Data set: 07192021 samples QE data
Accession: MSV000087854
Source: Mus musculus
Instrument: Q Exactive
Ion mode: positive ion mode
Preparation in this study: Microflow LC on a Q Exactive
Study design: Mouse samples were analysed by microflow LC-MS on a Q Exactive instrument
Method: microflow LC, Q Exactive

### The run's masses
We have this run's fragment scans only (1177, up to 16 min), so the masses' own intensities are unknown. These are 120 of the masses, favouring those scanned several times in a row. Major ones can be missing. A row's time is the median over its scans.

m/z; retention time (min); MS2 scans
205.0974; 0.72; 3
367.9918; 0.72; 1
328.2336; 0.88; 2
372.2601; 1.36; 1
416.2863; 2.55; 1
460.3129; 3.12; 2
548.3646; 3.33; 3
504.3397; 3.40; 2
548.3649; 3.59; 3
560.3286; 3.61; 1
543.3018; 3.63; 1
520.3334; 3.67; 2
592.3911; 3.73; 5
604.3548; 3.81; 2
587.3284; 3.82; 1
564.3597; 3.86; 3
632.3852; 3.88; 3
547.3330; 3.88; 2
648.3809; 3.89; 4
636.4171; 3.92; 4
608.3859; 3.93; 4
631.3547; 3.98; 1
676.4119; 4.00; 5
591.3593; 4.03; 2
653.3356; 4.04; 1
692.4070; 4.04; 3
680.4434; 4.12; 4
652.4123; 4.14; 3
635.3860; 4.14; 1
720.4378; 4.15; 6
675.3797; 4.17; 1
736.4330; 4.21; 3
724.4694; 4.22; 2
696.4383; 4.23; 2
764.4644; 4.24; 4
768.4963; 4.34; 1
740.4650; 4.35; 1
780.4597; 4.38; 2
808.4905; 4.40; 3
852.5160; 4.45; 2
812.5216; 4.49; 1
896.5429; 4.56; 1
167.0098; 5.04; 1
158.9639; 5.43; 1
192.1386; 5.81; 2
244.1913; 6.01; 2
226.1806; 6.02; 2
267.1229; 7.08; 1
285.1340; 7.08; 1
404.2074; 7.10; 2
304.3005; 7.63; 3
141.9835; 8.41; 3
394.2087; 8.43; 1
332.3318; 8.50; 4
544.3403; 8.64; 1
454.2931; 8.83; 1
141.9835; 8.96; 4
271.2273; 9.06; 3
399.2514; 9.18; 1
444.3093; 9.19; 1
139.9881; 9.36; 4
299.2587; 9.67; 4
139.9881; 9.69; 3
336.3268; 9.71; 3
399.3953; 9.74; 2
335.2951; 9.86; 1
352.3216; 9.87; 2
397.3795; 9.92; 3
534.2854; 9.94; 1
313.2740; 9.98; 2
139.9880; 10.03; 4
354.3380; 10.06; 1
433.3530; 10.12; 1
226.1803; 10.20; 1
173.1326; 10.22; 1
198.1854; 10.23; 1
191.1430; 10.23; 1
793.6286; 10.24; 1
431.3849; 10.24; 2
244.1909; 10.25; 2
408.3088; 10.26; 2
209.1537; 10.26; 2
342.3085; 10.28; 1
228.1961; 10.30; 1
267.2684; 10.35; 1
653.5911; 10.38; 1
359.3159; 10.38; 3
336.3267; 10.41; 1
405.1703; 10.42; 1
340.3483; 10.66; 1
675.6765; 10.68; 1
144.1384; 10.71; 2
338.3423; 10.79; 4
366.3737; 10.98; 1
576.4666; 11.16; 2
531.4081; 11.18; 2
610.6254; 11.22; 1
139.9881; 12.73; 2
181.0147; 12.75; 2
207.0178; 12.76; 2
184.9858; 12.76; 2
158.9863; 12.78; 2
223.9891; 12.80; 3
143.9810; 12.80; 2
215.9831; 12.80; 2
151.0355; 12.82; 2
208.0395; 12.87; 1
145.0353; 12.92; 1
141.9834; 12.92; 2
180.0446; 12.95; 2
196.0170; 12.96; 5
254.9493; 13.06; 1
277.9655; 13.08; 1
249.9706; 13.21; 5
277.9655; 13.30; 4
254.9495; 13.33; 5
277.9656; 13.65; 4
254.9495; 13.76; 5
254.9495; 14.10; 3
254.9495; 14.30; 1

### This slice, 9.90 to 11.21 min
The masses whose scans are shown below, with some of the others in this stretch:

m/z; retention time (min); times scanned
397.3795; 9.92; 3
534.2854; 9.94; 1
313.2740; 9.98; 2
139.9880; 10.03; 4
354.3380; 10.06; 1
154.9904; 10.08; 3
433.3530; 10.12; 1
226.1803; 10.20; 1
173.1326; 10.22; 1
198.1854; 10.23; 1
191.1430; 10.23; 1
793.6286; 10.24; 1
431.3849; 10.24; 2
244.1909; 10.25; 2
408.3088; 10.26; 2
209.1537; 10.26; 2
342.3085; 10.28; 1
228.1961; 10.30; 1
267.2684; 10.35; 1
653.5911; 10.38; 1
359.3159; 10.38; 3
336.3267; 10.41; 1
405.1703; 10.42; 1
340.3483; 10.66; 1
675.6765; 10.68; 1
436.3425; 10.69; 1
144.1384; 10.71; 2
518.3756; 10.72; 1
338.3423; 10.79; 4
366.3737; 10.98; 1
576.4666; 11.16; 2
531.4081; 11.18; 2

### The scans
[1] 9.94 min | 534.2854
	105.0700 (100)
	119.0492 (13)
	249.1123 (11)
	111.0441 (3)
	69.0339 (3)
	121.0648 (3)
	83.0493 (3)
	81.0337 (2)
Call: Formula candidates: C32H40NO6+ 0.84. Under C32H40NO6+: fragments: 249.1123 C14H17O4+, 119.0492 C8H7O+, 105.0700 C8H9+. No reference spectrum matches.

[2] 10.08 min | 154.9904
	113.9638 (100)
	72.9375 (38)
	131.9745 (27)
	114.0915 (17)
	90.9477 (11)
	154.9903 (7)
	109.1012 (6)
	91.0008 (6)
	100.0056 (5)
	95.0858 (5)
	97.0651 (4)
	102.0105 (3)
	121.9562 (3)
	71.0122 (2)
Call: Reads as iron adduct ion (FeC4H7N2O+).

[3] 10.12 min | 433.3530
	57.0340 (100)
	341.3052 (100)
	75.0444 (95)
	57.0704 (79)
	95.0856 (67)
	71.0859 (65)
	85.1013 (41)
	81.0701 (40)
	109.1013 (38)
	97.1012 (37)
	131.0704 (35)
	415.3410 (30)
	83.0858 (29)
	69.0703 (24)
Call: [M+H]+ of C24H48O6; a weak lead is 3-(2,3-Dihydroxypropoxy)-2-hydroxypropyl stearate, CCCCCCCCCCCCCCCCCC(=O)OCC(O)COCC(O)CO or something close to it. Likely class: Glycerolipids.
Annotated peaks: 57.0340: C3H5O+ | 57.0704: C4H9+ | 69.0703: C5H9+ | 71.0859: C5H11+ | 75.0444: C3H7O2+ | 81.0701: C6H9+ | 83.0858: C6H11+ | 85.1013: C6H13+ | 95.0856: C7H11+ | 97.1012: C7H13+ | 109.1013: C8H13+ | 131.0704: C6H11O3+ | 341.3052: C21H41O3+ loss of C3H8O3 | 415.3410: C24H47O5+ loss of H2O

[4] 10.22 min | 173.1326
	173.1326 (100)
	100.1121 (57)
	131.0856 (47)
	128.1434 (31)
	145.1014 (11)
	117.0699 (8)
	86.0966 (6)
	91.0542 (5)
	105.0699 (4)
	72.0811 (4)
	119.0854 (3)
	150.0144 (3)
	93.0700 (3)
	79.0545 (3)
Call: Neutral losses: C2H4 to 145.1014, C3H6 to 131.0856, C4H8 to 117.0699. No confident formula. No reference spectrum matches.

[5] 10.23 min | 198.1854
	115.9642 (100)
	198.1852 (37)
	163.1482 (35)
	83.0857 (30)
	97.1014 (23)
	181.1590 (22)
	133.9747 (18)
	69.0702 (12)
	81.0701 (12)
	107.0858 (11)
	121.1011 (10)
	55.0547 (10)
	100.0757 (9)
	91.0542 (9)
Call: The ion is C12H24NO+. Possibly formed in the source.
Annotated peaks: 55.0547: C4H7+ loss of C8H17NO | 69.0702: C5H9+ loss of C7H15NO | 81.0701: C6H9+ loss of C6H15NO | 83.0857: C6H11+ loss of C6H13NO | 91.0542: C7H7+ | 97.1014: C7H13+ loss of C5H11NO | 100.0757: C5H10NO+ loss of C7H14 | 107.0858: C8H11+ | 121.1011: C9H13+ | 163.1482: C12H19+ loss of H2O + NH3 | 181.1590: C12H21O+ loss of NH3 | 198.1852: precursor

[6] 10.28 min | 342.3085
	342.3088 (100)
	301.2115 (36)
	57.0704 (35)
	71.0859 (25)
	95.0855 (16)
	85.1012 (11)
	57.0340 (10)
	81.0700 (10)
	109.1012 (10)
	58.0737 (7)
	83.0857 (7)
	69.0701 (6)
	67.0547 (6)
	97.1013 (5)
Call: The ion is C21H41O3+. Likely class: Glycerolipids. The selected precursor is its M+1 isotope peak.

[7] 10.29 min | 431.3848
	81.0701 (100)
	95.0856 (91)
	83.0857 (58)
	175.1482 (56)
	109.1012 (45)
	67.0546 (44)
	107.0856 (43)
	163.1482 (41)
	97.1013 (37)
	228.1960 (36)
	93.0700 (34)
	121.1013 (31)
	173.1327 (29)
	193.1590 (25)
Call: Formula candidates: C24H51N2O4+ 0.73. Under C24H51N2O4+: fragments: 228.1960 C13H26NO2+, 193.1590 C13H21O+, 175.1482 C13H19+, 173.1327 C13H17+, 163.1482 C12H19+, 121.1013 C9H13+, 109.1012 C8H13+, 107.0856 C8H11+, 97.1013 C7H13+, 95.0856 C7H11+, 93.0700 C7H9+, 83.0857 C6H11+, 81.0701 C6H9+, 67.0546 C5H7+. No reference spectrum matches.

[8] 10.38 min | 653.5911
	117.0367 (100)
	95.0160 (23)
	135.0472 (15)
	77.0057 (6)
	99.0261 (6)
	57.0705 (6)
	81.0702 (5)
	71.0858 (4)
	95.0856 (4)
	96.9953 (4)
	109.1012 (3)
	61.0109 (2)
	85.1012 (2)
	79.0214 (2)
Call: Formula candidates: C41H81O3S+ 0.22. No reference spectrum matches.

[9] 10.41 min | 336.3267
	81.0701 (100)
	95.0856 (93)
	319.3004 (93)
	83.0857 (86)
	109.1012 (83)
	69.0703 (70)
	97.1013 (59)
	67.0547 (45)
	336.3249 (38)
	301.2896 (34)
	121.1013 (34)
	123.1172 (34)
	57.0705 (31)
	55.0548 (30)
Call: A weak lead: FA 22:2 amide, C22H41NO, [M+H]+.
Annotated peaks: 55.0548: C4H7+ | 57.0705: C4H9+ | 67.0547: C5H7+ | 69.0703: C5H9+ | 81.0701: C6H9+ | 83.0857: C6H11+ | 95.0856: C7H11+ | 97.1013: C7H13+ | 109.1012: C8H13+ | 121.1013: C9H13+ | 123.1172: C9H15+ | 301.2896: C22H37+ loss of H2O + NH3 | 319.3004: C22H39O+ loss of NH3 | 336.3249: precursor

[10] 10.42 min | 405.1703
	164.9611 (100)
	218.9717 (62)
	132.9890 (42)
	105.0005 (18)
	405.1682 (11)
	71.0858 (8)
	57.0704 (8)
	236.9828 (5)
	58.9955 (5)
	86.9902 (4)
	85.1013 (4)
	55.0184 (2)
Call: No confident formula. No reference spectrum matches.

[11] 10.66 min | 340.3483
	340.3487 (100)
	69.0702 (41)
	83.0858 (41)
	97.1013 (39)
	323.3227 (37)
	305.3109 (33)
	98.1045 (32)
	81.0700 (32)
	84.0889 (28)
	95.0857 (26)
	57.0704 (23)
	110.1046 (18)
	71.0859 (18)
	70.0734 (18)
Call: Neutral losses: NH3 to 323.3227, H2O + NH3 to 305.3109. No confident formula. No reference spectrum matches.

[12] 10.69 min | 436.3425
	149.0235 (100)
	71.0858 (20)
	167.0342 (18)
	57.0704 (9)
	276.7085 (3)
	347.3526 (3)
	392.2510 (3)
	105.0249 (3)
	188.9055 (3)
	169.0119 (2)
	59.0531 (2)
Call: C26H46NO4+; most likely C26H42O4 as [M+NH4]+. No structure assigned. Likely class: Benzene and substituted derivatives.
Annotated peaks: 57.0704: C4H9+ | 71.0858: C5H11+ | 149.0235: C8H5O3+ | 167.0342: C8H7O4+
Ranked candidates for C26H42O4 [M+NH4]+: Dinonyl phthalate, CCCCCCCCCOC(=O)c1ccccc1C(=O)OCCCCCCCCC: 11% | Octyl decyl phthalate, CCCCCCCCCCOC(=O)c1ccccc1C(=O)OCCCCCCCC: 5% | 1-O-heptyl 2-O-undecyl benzene-1,2-dicarboxylate, CCCCCCCCCCCOC(=O)c1ccccc1C(=O)OCCCCCCC: 4% | bis(2-ethylheptyl) benzene-1,2-dicarboxylate, CCCCCC(CC)COC(=O)c1ccccc1C(=O)OCC(CC)CCCCC: 3% | something else: 77%

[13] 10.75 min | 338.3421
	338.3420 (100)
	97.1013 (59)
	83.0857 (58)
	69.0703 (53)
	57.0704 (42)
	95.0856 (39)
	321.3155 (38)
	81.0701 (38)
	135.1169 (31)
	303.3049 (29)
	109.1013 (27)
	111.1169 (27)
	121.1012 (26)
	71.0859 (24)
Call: C22H44NO+; most likely C22H43NO as [M+H]+. No structure assigned. Likely class: Fatty Acyls.
Annotated peaks: 57.0704: C4H9+ | 69.0703: C5H9+ | 71.0859: C5H11+ | 81.0701: C6H9+ | 83.0857: C6H11+ | 95.0856: C7H11+ | 97.1013: C7H13+ | 109.1013: C8H13+ | 111.1169: C8H15+ | 121.1012: C9H13+ | 135.1169: C10H15+ | 303.3049: C22H39+ loss of H2O + NH3 | 321.3155: C22H41O+ loss of NH3 | 338.3420: precursor

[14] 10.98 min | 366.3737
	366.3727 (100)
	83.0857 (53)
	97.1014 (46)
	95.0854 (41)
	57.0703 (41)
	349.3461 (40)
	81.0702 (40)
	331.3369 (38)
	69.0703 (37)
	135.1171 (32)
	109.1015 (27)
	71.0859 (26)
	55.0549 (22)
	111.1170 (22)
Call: C24H48NO+; most likely C24H47NO as [M+H]+. No structure assigned. Likely class: Fatty Acyls.
Annotated peaks: 55.0549: C4H7+ | 57.0703: C4H9+ | 69.0703: C5H9+ | 71.0859: C5H11+ | 81.0702: C6H9+ | 83.0857: C6H11+ | 95.0854: C7H11+ | 97.1014: C7H13+ | 109.1015: C8H13+ | 111.1170: C8H15+ | 135.1171: C10H15+ | 331.3369: C24H43+ loss of H2O + NH3 | 349.3461: C24H45O+ loss of NH3 | 366.3727: precursor

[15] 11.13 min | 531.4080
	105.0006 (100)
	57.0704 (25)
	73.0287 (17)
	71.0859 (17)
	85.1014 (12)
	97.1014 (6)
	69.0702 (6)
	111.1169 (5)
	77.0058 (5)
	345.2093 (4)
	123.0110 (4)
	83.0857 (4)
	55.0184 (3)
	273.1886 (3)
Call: [M+H]+ of C30H58O5S; probably CCCCCCCCCCCCOC(=O)CCSCCC(=O)OCCCCCCC(O)CCCCC or a near isomer.
Annotated peaks: 57.0704: C4H9+ | 69.0702: C5H9+ | 71.0859: C5H11+ | 73.0287: C3H5O2+ | 77.0058: C2H5OS+ | 85.1014: C6H13+ | 97.1014: C7H13+ | 105.0006: C3H5O2S+ | 111.1169: C8H15+ | 123.0110: C3H7O3S+ | 345.2093: C18H33O4S+ loss of C12H26O

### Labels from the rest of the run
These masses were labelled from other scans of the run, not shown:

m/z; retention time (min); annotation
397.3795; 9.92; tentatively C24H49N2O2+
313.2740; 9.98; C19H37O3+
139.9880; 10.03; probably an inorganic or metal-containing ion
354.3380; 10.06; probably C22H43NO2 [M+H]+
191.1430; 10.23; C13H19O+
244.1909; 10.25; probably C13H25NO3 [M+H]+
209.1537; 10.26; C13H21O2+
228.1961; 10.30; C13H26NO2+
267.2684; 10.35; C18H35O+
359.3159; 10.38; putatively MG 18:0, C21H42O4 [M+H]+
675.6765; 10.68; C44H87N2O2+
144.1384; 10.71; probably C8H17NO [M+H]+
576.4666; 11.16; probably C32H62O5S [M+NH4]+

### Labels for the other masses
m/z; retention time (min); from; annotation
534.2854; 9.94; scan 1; unassigned
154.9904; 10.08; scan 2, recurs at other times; probably an iron adduct ion (perhaps background, or a peak's tail)
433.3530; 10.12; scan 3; tentatively 3-(2,3-Dihydroxypropoxy)-2-hydroxypropyl stearate or an isomer, C24H48O6 [M+H]+, usually a lab contaminant
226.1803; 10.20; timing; probably [M+H-H2O]+ of the molecule that gives 244.1909 (C13H25NO3)
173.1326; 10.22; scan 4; unassigned
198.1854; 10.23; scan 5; C12H24NO+
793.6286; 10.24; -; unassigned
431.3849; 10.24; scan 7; unassigned
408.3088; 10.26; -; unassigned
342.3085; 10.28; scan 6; perhaps an isotope peak of C21H41O3+
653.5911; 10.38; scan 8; unassigned
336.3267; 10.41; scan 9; tentatively FA 22:2 amide, C22H41NO [M+H]+, usually a lab contaminant
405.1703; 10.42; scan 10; unassigned
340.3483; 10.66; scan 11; unassigned
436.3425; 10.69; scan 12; probably C26H42O4 [M+NH4]+
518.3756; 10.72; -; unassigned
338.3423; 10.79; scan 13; probably C22H43NO [M+H]+
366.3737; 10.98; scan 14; probably C24H47NO [M+H]+
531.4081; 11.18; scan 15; likely CCCCCCCCCCCCOC(=O)CCSCCC(=O)OCCCCCCC(O)CCCCC or an isomer, C30H58O5S [M+H]+, usually a lab contaminant

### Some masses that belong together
- At 10.25 min, 2 masses probably come from one molecule, C13H25NO3: 244.1909 [M+H]+ and 226.1803 [M+H-H2O]+.